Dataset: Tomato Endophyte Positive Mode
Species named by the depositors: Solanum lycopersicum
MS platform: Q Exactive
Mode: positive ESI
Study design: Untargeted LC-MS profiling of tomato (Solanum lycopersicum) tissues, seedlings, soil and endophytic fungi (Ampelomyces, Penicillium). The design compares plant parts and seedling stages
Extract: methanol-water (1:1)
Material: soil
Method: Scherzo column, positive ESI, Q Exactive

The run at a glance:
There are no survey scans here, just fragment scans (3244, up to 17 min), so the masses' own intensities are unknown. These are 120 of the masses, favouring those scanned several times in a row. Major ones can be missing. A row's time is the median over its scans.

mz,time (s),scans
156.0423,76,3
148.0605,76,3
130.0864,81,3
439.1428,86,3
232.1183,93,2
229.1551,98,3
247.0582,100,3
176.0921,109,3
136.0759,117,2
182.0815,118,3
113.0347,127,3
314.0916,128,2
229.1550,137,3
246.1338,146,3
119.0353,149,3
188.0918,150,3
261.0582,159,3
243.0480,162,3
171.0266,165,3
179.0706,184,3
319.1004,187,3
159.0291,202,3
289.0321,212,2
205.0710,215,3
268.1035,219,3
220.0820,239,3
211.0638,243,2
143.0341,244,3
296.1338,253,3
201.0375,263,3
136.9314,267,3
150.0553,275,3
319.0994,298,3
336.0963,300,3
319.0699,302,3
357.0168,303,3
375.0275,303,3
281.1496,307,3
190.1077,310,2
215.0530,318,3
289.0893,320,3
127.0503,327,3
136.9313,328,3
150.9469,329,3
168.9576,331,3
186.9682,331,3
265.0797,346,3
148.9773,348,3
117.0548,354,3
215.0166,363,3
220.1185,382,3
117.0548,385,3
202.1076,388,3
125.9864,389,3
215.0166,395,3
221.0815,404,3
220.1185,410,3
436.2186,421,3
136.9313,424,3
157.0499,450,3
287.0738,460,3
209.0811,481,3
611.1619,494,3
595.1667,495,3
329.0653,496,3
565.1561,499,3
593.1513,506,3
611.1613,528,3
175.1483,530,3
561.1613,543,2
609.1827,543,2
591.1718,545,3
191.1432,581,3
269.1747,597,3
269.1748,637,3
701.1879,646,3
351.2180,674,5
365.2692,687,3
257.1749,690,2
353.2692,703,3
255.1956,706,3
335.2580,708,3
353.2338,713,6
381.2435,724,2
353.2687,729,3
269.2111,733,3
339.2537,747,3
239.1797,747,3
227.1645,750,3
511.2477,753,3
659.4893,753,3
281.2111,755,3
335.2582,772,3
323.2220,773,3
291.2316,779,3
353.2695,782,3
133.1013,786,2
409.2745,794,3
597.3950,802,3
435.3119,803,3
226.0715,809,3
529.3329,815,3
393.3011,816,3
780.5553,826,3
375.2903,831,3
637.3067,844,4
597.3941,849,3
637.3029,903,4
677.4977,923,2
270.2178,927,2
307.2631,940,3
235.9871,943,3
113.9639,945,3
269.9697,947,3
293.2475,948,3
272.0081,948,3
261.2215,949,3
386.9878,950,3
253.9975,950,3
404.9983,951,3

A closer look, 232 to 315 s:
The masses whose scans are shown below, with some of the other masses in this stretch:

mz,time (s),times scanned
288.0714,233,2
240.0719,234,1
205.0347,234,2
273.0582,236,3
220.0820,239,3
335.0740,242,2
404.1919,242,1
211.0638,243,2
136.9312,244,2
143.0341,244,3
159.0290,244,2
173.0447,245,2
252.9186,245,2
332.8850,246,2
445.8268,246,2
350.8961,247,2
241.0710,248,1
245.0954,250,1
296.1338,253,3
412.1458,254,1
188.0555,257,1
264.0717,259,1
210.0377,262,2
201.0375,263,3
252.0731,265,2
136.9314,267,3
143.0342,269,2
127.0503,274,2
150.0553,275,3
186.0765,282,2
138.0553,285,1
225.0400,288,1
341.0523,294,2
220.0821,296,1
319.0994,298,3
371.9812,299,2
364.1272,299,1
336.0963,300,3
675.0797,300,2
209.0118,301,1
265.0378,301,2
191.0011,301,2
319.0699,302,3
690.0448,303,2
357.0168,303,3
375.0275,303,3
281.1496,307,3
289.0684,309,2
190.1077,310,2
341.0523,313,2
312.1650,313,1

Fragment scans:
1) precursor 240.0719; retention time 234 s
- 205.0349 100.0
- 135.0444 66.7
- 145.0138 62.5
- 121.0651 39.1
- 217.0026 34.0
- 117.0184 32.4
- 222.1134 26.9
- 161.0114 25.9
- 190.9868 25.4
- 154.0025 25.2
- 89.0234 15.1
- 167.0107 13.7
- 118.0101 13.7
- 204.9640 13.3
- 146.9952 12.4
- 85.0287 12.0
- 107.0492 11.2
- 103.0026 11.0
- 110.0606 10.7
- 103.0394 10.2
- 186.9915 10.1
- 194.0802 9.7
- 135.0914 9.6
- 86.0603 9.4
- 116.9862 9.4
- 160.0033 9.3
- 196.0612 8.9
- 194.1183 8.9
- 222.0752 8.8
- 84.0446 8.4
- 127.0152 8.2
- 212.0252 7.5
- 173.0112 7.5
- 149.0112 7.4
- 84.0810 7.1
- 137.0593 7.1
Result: Neutral losses: H2O + NH3 to 205.0349. Small ions: 117.0184 C4H5O4+, 103.0394 C4H7O3+, 103.0026 C3H3O4+, 89.0234 C3H5O3+.

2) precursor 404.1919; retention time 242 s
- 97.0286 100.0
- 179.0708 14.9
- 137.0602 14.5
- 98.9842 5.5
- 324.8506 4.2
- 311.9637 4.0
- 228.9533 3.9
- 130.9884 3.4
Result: Best ion formula, uncertain: C18H30NO9+.

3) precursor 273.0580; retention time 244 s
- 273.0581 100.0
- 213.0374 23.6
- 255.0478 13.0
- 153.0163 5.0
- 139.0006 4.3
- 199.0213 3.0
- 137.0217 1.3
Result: Likely formula C9H14O8 ([M+Na]+, ion C9H14NaO8+).
Candidates for C9H14O8 [M+Na]+, with the chance of each: 0.11 O=C1OC(C(O)CO)C(OCC(O)CO)=C1O; 0.89 something else

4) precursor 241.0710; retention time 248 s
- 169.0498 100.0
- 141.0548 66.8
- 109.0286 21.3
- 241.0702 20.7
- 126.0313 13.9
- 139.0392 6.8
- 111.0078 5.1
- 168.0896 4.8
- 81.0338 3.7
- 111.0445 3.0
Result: Likely formula C11H12O6 ([M+H]+, ion C11H13O6+).

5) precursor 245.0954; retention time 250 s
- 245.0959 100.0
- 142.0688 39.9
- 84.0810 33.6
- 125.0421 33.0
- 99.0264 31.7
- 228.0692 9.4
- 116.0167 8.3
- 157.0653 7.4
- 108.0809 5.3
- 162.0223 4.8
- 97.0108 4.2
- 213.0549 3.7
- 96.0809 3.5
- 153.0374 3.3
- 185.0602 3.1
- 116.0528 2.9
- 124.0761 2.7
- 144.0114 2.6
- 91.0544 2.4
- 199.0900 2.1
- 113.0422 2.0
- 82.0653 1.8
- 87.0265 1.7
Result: Likely formula C10H16N2O3S ([M+H]+, ion C10H17N2O3S+). Likely class: Carboxylic acids and derivatives.

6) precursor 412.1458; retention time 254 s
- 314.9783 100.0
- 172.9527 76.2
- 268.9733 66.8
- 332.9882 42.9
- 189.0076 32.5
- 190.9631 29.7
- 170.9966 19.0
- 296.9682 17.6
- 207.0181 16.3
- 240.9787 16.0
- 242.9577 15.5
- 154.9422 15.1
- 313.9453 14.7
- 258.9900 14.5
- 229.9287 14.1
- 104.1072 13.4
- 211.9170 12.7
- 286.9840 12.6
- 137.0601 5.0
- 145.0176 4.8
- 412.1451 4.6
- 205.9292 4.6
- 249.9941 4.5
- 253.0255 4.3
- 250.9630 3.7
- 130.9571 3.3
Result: Small ions: 137.0601 C8H9O2+, 104.1072 C5H14NO+.

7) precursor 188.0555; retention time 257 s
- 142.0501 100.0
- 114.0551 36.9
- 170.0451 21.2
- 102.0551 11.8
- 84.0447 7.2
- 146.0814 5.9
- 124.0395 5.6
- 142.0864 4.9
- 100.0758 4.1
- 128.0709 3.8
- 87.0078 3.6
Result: Ion formula C7H10NO5+; adduct and structure open. Likely class: Carboxylic acids and derivatives.
Candidates for C7H9NO5 [M+H]+, with the chance of each: 0.22 Macpca, O=C(O)CC(=O)NC1(C(=O)O)CC1; 0.78 something else

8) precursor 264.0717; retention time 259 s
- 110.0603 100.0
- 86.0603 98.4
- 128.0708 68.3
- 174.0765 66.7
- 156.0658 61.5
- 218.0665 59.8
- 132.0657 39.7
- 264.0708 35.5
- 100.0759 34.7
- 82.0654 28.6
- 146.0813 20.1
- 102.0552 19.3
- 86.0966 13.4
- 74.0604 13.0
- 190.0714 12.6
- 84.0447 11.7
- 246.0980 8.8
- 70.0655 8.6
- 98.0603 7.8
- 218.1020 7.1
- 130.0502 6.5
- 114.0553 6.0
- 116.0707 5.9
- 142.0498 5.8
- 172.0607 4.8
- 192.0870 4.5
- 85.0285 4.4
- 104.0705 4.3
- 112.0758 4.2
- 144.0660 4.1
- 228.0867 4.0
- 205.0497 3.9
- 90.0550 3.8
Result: Likely formula C9H13NO8 ([M+H]+, ion C9H14NO8+). Likely class: Carboxylic acids and derivatives.

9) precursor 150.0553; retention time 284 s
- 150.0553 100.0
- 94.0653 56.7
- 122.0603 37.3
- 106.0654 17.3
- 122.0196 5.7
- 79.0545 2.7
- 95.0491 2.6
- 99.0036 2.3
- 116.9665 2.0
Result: Ion formula C8H8NO2+; adduct and structure open. Likely class: Pyridines and derivatives.

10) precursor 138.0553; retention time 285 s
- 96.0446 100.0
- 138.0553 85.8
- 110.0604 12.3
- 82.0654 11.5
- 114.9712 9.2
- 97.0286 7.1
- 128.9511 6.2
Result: Ion formula C7H8NO2+; adduct and structure open. Possibly formed in the source.

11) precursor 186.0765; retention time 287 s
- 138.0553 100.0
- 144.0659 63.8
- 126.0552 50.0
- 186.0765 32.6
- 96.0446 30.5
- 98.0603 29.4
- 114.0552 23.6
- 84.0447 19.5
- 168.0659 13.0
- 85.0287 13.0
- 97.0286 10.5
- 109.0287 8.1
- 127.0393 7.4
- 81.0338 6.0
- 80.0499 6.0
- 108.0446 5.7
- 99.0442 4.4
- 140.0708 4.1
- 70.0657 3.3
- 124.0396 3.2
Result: Ion formula C8H12NO4+; adduct and structure open. Likely class: Organooxygen compounds.

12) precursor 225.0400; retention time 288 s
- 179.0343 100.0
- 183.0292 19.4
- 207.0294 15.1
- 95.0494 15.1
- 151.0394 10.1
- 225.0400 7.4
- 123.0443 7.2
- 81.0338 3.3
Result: Likely formula C10H8O6 ([M+H]+, ion C10H9O6+).

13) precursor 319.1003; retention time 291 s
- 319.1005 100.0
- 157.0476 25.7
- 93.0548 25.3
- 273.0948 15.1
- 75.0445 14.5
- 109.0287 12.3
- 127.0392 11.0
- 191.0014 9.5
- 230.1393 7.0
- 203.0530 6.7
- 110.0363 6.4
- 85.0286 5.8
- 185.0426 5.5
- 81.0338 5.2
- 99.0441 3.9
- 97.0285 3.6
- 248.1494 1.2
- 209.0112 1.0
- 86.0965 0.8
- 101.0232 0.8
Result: Assigned product ions: 273.0948 C10H18NaO7+, 157.0476 C5H10NaO4+, 93.0548 C3H9O3+. Likely formula C11H20O9 ([M+Na]+, ion C11H20NaO9+).

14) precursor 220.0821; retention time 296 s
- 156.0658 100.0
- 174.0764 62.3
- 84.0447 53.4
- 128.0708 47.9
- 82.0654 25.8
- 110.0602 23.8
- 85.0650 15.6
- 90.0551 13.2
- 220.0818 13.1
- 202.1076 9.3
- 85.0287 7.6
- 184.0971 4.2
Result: Likely formula C8H13NO6 ([M+H]+, ion C8H14NO6+). Likely class: Carboxylic acids and derivatives.
Candidates for C8H13NO6 [M+H]+, with the chance of each: 0.29 2-(1-carboxyethylamino)pentanedioic acid, CC(NC(CCC(=O)O)C(=O)O)C(=O)O; 0.71 something else

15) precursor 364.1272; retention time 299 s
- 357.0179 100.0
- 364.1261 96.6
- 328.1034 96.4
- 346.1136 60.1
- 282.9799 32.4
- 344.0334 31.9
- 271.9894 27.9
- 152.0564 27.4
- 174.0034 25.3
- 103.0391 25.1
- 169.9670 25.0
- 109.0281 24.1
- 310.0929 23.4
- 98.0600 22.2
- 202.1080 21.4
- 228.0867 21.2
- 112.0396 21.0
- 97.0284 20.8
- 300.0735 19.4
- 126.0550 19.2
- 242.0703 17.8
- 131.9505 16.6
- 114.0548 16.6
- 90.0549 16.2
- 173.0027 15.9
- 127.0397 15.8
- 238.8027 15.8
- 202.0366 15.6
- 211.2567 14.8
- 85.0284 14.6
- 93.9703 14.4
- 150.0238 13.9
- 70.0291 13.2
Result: Small ions: 126.0550 C6H8NO2+, 112.0396 C5H6NO2+, 103.0391 C4H7O3+, 98.0600 C5H8NO+, 97.0284 C5H5O2+.

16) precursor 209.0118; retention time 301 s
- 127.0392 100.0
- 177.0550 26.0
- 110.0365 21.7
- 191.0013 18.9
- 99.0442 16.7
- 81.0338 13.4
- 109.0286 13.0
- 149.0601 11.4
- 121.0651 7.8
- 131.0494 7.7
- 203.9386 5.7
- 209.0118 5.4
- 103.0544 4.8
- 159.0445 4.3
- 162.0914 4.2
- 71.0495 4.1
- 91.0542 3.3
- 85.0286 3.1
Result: Best ion formula, uncertain: C6H9O6S+.

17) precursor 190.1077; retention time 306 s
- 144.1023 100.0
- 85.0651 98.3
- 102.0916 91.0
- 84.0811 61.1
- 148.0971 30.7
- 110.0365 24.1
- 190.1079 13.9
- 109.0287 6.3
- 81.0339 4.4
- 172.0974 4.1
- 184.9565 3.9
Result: Assigned ions: 144.1023 C7H14NO2+, 85.0651 C5H9O+. Ion formula C8H16NO4+; adduct and structure open.

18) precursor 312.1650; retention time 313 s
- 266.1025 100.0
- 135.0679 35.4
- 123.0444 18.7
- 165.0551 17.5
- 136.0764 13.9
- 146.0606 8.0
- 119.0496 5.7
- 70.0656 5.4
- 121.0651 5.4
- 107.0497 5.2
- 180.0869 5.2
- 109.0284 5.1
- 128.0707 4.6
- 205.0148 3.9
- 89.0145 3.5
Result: Small ions: 136.0764 C8H10NO+, 123.0444 C7H7O2+, 121.0651 C8H9O+, 107.0497 C7H7O+, 70.0656 C4H8N+.

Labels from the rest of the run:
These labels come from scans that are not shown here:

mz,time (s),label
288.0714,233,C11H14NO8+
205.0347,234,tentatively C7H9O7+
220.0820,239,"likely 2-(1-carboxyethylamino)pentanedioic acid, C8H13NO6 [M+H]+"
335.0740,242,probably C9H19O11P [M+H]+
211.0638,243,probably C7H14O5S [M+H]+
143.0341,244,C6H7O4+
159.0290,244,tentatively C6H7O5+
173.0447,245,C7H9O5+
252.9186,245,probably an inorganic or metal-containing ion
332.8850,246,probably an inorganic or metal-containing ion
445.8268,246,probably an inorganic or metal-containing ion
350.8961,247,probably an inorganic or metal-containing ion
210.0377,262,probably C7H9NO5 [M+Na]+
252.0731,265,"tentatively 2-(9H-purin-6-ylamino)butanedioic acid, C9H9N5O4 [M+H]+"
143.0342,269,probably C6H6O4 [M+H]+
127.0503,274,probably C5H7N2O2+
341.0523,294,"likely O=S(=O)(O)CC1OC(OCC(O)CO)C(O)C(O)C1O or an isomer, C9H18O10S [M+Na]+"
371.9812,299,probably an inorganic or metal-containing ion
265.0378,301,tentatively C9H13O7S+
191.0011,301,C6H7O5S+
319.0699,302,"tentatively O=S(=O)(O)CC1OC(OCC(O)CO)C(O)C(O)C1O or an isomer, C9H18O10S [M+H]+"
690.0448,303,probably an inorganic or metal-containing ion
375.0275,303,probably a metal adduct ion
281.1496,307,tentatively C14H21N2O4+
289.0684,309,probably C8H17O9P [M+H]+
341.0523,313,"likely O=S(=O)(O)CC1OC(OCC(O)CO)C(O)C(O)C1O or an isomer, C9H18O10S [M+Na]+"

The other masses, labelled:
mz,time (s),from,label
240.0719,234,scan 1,unassigned
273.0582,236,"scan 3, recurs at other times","probably C9H14O8 [M+Na]+ (perhaps background, or a peak's tail)"
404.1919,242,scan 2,tentatively C18H30NO9+
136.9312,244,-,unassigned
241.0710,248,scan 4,probably C11H12O6 [M+H]+
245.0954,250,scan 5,probably C10H16N2O3S [M+H]+
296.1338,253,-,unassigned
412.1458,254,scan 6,unassigned
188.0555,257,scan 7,C7H10NO5+
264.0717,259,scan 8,probably C9H13NO8 [M+H]+
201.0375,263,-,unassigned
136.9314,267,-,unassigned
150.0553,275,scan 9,C8H8NO2+
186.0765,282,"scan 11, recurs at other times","C8H12NO4+ (perhaps background, or a peak's tail)"
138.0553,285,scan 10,C7H8NO2+
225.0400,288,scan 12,probably C10H8O6 [M+H]+
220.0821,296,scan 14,probably C8H13NO6 [M+H]+
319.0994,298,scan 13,probably C11H20O9 [M+Na]+
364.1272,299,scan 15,unassigned
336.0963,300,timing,probably [M+NH4]+ of the molecule that gives 319.0699 (tentatively O=S(=O)(O)CC1OC(OCC(O)CO)C(O)C(O)C1O or an isomer)
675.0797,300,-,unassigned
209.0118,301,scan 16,tentatively C6H9O6S+
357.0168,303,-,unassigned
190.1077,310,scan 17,C8H16NO4+
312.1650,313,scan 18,unassigned

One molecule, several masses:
- At 302 s, 2 masses probably come from one molecule, tentatively O=S(=O)(O)CC1OC(OCC(O)CO)C(O)C(O)C1O or an isomer (C9H18O10S): 319.0699 [M+H]+ and 336.0963 [M+NH4]+.